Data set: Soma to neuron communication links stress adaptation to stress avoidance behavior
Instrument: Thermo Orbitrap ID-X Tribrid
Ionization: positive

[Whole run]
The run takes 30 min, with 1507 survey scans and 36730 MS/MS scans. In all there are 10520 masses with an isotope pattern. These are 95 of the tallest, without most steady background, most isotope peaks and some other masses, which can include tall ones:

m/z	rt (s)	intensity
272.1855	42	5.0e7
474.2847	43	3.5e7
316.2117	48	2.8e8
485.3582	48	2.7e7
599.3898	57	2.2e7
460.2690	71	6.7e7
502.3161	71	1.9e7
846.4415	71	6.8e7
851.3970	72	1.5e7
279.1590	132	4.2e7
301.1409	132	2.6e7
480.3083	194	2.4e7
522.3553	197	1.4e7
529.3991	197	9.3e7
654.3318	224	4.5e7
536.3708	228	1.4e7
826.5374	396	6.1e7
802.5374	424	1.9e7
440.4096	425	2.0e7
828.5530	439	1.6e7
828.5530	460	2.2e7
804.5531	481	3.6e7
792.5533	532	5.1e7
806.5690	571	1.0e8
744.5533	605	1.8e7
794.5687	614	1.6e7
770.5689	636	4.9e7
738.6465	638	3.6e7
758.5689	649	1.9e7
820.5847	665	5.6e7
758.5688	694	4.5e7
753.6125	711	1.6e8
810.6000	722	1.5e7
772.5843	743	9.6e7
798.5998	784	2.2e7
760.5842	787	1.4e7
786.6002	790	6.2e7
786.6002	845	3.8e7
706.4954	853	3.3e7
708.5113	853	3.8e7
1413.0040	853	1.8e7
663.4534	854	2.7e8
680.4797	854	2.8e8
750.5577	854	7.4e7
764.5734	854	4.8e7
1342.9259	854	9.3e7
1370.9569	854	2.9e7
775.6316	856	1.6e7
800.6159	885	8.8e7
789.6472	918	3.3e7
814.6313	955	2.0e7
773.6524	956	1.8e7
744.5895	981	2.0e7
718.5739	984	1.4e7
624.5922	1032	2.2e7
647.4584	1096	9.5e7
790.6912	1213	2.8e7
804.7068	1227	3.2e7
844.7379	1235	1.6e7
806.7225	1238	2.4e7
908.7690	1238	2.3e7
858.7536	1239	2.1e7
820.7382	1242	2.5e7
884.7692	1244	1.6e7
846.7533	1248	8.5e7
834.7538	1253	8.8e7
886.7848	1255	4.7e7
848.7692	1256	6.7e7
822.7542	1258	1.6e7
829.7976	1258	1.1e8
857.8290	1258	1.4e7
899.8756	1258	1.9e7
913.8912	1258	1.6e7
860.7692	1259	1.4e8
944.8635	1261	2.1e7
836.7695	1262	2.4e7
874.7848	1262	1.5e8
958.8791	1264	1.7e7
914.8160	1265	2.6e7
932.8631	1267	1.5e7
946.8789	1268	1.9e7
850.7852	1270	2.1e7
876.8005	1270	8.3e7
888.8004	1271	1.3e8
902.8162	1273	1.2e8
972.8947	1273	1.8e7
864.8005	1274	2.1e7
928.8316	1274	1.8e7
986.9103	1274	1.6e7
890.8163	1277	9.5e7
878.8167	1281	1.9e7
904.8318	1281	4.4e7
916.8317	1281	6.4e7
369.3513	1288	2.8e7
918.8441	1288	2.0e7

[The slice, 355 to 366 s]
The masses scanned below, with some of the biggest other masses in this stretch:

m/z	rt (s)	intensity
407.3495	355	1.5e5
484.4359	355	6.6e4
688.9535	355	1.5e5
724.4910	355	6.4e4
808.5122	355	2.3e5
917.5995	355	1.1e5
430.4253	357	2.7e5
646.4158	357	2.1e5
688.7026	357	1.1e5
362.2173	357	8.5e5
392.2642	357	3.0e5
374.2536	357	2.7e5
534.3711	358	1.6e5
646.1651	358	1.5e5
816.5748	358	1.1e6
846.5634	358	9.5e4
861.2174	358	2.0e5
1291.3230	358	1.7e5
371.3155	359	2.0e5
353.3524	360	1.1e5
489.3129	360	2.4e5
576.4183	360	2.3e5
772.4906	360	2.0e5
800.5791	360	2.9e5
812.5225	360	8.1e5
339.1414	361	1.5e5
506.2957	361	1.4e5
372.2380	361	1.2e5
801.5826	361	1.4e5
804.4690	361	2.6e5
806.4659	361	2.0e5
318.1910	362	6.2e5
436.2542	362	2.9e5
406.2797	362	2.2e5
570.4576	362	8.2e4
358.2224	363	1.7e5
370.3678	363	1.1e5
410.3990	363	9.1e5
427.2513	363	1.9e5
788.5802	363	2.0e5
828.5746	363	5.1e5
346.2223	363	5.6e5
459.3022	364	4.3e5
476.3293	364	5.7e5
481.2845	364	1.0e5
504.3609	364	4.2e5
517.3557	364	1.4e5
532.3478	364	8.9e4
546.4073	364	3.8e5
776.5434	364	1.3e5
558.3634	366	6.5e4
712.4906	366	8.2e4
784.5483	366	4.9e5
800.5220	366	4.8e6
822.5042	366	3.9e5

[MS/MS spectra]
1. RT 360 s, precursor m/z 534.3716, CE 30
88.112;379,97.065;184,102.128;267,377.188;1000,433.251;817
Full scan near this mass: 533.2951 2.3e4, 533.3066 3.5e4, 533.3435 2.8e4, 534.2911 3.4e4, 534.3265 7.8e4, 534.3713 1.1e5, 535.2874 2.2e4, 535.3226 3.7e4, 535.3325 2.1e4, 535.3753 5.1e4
By mass alone: 102.128 C6H16N+, 97.065 C6H9O+, 88.112 C5H14N+. No confident formula. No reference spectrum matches. The spectrum may be mixed.

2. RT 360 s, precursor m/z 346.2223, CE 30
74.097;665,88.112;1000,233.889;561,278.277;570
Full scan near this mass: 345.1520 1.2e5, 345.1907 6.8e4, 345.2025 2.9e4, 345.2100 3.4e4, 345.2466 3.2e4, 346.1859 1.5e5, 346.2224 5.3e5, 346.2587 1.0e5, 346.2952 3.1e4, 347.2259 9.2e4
Tentative composition C17H32NO6+. Confidence 0.89.
Chance of each structure for C17H28O6 [M+NH4]+:
  CCCCCCCCCCC(C(=O)O)C1(C(=O)O)CCC(=O)O1 (0.26)
  something else (0.74)
Annotated peaks:
  74.097 C4H12N+
  88.112 C5H14N+

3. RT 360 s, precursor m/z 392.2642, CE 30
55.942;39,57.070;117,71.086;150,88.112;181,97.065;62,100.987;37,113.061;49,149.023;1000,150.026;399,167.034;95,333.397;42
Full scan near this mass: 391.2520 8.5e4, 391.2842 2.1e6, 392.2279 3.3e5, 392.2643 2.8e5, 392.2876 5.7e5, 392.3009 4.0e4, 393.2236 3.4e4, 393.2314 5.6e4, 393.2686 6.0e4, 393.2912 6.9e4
Tentative composition C19H38NO7+. Another ion of the same compound would help confirm this. Confidence 0.75. The spectrum may be mixed.
Annotated peaks:
  57.070 C4H9+
  71.086 C5H11+
  88.112 C5H14N+
  97.065 C6H9O+
  149.023 C8H5O3+
  167.034 C8H7O4+

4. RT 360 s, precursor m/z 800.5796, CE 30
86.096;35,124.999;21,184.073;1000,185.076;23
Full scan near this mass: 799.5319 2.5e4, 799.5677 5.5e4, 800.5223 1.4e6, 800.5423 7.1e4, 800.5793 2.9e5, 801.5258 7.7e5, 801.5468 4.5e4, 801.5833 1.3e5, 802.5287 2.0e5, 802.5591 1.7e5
Tentative composition C44H83NO9P+. Confidence 0.88. Class: Glycerophospholipids. The spectrum may be mixed.
Annotated peaks:
  184.073 C5H15NO4P+

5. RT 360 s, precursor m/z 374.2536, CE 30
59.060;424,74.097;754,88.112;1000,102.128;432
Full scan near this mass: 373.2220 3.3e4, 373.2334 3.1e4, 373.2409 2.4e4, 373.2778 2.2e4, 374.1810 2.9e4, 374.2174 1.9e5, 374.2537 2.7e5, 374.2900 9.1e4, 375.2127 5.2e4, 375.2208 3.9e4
Tentative composition C19H36NO6+. A better scan would help confirm this. Confidence 0.84. The spectrum may be mixed.
Annotated peaks:
  74.097 C4H12N+
  88.112 C5H14N+
  102.128 C6H16N+

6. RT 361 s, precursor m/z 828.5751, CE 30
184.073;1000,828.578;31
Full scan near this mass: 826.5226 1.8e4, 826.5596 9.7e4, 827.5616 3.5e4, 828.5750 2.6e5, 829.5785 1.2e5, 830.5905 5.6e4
Tentative composition C45H83NO10P+. Confidence 0.71.
Annotated peaks:
  184.073 C5H15NO4P+
  828.578 C45H83NO10P+ (precursor)

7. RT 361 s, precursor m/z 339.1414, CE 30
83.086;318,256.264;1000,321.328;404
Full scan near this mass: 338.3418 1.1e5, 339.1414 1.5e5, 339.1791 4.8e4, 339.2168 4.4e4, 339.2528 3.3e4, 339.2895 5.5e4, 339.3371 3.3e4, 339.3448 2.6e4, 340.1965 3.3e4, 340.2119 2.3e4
Composition C15H24NaO7+; not identified further. Another ion of the same compound would help confirm this. The spectrum may be mixed.

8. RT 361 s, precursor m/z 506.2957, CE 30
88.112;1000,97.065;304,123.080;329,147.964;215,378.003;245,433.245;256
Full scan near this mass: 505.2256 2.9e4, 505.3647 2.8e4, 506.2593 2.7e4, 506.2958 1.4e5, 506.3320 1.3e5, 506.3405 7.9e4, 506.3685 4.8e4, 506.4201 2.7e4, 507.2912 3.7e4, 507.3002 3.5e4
By mass alone: 123.080 C8H11O+, 88.112 C5H14N+. No confident formula. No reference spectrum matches. The spectrum may be mixed.

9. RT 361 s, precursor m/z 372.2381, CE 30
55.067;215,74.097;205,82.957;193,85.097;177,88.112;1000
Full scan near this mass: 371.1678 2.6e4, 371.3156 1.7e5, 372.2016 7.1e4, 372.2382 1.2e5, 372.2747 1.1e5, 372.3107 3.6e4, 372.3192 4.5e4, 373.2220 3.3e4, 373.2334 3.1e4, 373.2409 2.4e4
Tentative composition C19H34NO6+. A better scan would help confirm this. Confidence 0.70. The spectrum may be mixed.
Annotated peaks:
  74.097 C4H12N+
  88.112 C5H14N+

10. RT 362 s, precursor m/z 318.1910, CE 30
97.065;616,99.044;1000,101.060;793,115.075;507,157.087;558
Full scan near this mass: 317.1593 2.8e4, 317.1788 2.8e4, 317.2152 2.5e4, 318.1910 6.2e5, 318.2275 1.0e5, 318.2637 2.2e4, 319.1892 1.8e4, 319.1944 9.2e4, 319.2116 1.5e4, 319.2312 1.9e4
Composition C15H28NO6+; not identified further. A better scan would help confirm this. Confidence 0.94.
Annotated peaks:
  97.065 C6H9O+
  99.044 C5H7O2+
  101.060 C5H9O2+
  115.075 C6H11O2+

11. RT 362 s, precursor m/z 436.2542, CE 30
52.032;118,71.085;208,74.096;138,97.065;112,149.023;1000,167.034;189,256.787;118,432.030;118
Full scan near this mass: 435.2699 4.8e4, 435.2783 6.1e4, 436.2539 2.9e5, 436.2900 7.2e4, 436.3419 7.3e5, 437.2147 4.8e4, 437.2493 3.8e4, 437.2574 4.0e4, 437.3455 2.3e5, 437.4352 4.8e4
By mass alone: 74.096 C4H12N+, 71.085 C5H11+. No confident formula. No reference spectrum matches. The spectrum may be mixed.

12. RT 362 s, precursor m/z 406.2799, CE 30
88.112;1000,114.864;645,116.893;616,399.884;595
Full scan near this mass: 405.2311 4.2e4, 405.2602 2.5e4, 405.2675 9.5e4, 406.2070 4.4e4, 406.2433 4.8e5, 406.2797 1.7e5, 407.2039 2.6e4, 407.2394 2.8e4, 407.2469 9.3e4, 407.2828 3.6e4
Tentative composition C20H40NO7+. A better scan would help confirm this. Some main peaks are unassigned, so the spectrum may be mixed. The spectrum may be mixed.

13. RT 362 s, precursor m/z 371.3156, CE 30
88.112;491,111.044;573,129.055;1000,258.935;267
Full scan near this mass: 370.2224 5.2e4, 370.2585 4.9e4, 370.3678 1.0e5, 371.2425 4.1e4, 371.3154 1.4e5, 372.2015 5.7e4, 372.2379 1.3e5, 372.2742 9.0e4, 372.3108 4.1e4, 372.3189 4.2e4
Tentative composition C22H43O4+. Confidence 0.64. The spectrum may be mixed.
Annotated peaks:
  111.044 C6H7O2+
  129.055 C6H9O3+

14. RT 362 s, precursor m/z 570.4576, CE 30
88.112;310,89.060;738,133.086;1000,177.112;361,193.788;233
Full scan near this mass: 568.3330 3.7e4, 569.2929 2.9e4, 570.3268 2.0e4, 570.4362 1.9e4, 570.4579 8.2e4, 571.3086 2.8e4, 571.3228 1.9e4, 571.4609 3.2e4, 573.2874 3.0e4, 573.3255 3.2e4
Composition C29H64NO9+; not identified further. Confidence 0.95. Class: Organooxygen compounds. A better scan would help confirm this.
Annotated peaks:
  89.060 C4H9O2+
  133.086 C6H13O3+
  177.112 C8H17O4+

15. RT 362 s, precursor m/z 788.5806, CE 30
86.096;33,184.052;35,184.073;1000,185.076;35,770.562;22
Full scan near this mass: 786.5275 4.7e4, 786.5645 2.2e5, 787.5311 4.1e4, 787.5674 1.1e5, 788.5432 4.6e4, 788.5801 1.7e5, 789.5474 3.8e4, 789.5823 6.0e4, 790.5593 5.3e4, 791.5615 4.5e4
Tentative composition C43H83NO9P+.
Annotated peaks:
  184.073 C5H15NO4P+

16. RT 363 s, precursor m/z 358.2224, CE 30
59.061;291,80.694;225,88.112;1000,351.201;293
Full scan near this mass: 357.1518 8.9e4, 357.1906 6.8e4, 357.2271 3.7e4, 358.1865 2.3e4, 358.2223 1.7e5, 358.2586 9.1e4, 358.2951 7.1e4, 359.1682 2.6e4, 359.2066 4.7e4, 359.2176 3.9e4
Tentative composition C18H32NO6+. A better scan would help confirm this. Confidence 0.75. The spectrum may be mixed.
Annotated peaks:
  88.112 C5H14N+

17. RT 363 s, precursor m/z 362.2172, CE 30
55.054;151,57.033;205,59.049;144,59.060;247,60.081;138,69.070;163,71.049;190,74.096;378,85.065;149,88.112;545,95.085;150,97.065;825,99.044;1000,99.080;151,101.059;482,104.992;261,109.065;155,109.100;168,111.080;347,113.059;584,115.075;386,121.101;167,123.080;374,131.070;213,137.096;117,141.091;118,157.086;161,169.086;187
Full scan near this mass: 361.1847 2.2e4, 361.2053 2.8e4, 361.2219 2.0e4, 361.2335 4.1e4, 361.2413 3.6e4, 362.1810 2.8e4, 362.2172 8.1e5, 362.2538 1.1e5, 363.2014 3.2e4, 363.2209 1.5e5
Tentative composition C17H32NO7+. Confidence 0.59.
Annotated peaks:
  55.054 C4H7+
  57.033 C3H5O+
  59.049 C3H7O+
  69.070 C5H9+
  71.049 C4H7O+
  85.065 C5H9O+
  95.085 C7H11+
  97.065 C6H9O+
  99.044 C5H7O2+
  99.080 C6H11O+
  101.059 C5H9O2+
  109.065 C7H9O+
  109.100 C8H13+
  111.080 C7H11O+
  113.059 C6H9O2+
  115.075 C6H11O2+
  121.101 C9H13+
  123.080 C8H11O+
  131.070 C6H11O3+
  137.096 C9H13O+
  141.091 C8H13O2+
  157.086 C8H13O3+
  169.086 C9H13O3+ loss of C8H19NO4

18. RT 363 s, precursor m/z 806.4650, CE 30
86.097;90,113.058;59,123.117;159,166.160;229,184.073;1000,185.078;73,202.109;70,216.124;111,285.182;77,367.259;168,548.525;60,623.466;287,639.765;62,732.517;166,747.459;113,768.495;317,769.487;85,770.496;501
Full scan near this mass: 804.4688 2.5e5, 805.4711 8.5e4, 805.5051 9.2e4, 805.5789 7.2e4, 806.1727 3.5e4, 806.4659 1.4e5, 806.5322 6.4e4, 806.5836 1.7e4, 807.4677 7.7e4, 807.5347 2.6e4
By mass alone: 123.117 C9H15+, 86.097 C5H12N+. No confident formula. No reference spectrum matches.

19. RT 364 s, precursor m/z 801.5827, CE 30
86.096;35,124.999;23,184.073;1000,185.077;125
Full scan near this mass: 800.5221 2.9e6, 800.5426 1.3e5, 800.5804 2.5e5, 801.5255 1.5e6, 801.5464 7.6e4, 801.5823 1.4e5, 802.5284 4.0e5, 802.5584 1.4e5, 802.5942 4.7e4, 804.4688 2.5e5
Tentative composition C44H83NO9P+. Confidence 0.87. Class: Glycerophospholipids. What was isolated is the M+1 isotope of that ion. The spectrum may be mixed.

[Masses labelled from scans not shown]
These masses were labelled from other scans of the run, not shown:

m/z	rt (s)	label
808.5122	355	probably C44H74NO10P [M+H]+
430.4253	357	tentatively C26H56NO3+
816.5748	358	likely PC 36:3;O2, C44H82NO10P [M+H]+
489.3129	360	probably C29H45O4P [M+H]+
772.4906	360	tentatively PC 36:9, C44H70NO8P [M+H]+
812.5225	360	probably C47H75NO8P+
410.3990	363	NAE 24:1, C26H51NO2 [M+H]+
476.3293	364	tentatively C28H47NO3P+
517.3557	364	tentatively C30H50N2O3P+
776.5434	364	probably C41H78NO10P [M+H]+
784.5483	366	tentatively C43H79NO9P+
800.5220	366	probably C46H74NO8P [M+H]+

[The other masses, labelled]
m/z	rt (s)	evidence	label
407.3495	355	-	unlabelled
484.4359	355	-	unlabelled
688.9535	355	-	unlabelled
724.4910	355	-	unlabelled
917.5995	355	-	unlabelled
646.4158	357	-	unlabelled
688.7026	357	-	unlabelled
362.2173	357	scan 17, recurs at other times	tentatively C17H32NO7+ (perhaps background, or a peak's tail)
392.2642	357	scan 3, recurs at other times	tentatively C19H38NO7+ (the spectrum may be mixed) (perhaps background, or a peak's tail)
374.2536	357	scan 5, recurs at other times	tentatively C19H36NO6+ (the spectrum may be mixed) (perhaps background, or a peak's tail)
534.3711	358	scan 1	unlabelled
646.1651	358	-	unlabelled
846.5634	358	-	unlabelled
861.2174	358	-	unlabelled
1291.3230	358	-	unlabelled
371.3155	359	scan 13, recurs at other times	tentatively C22H43O4+ (the spectrum may be mixed) (perhaps background, or a peak's tail)
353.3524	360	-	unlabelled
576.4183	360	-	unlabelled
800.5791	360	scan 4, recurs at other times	tentatively C44H83NO9P+ (the spectrum may be mixed) (perhaps background, or a peak's tail)
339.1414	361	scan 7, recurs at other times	probably C15H24NaO7+ (the spectrum may be mixed) (perhaps background, or a peak's tail)
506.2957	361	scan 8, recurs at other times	unlabelled (perhaps background, or a peak's tail)
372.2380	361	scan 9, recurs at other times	tentatively C19H34NO6+ (the spectrum may be mixed) (perhaps background, or a peak's tail)
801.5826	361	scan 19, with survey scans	probably an isotope peak of 800.5791
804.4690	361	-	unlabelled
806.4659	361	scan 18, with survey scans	probably an isotope peak of 804.4690
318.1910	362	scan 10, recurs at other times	probably C15H28NO6+ (perhaps background, or a peak's tail)
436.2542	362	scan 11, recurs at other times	unlabelled (perhaps background, or a peak's tail)
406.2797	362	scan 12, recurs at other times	tentatively C20H40NO7+ (the spectrum may be mixed) (perhaps background, or a peak's tail)
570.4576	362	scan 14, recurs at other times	probably C29H64NO9+ (perhaps background, or a peak's tail)
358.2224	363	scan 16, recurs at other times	tentatively C18H32NO6+ (the spectrum may be mixed) (perhaps background, or a peak's tail)
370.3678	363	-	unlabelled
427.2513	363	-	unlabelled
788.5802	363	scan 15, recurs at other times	tentatively C43H83NO9P+ (perhaps background, or a peak's tail)
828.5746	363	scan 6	tentatively C45H83NO10P+
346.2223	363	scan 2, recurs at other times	tentatively C17H32NO6+ (perhaps background, or a peak's tail)
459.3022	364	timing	probably [M+H]+ of the molecule that gives 476.3293 (tentatively C28H43O3P)
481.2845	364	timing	probably [M+Na]+ of the molecule that gives 476.3293 (tentatively C28H43O3P)
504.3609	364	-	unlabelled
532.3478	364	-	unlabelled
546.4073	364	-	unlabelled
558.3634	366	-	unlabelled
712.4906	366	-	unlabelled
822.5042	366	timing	probably [M+Na]+ of the molecule that gives 800.5220 (C46H74NO8P)

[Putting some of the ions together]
- At 364 s, 3 masses probably come from one molecule, C28H43O3P: 476.3293 [M+NH4]+, 459.3022 [M+H]+ and 481.2845 [M+Na]+.
- At 366 s, 2 masses probably come from one molecule, C46H74NO8P: 800.5220 [M+H]+ and 822.5042 [M+Na]+.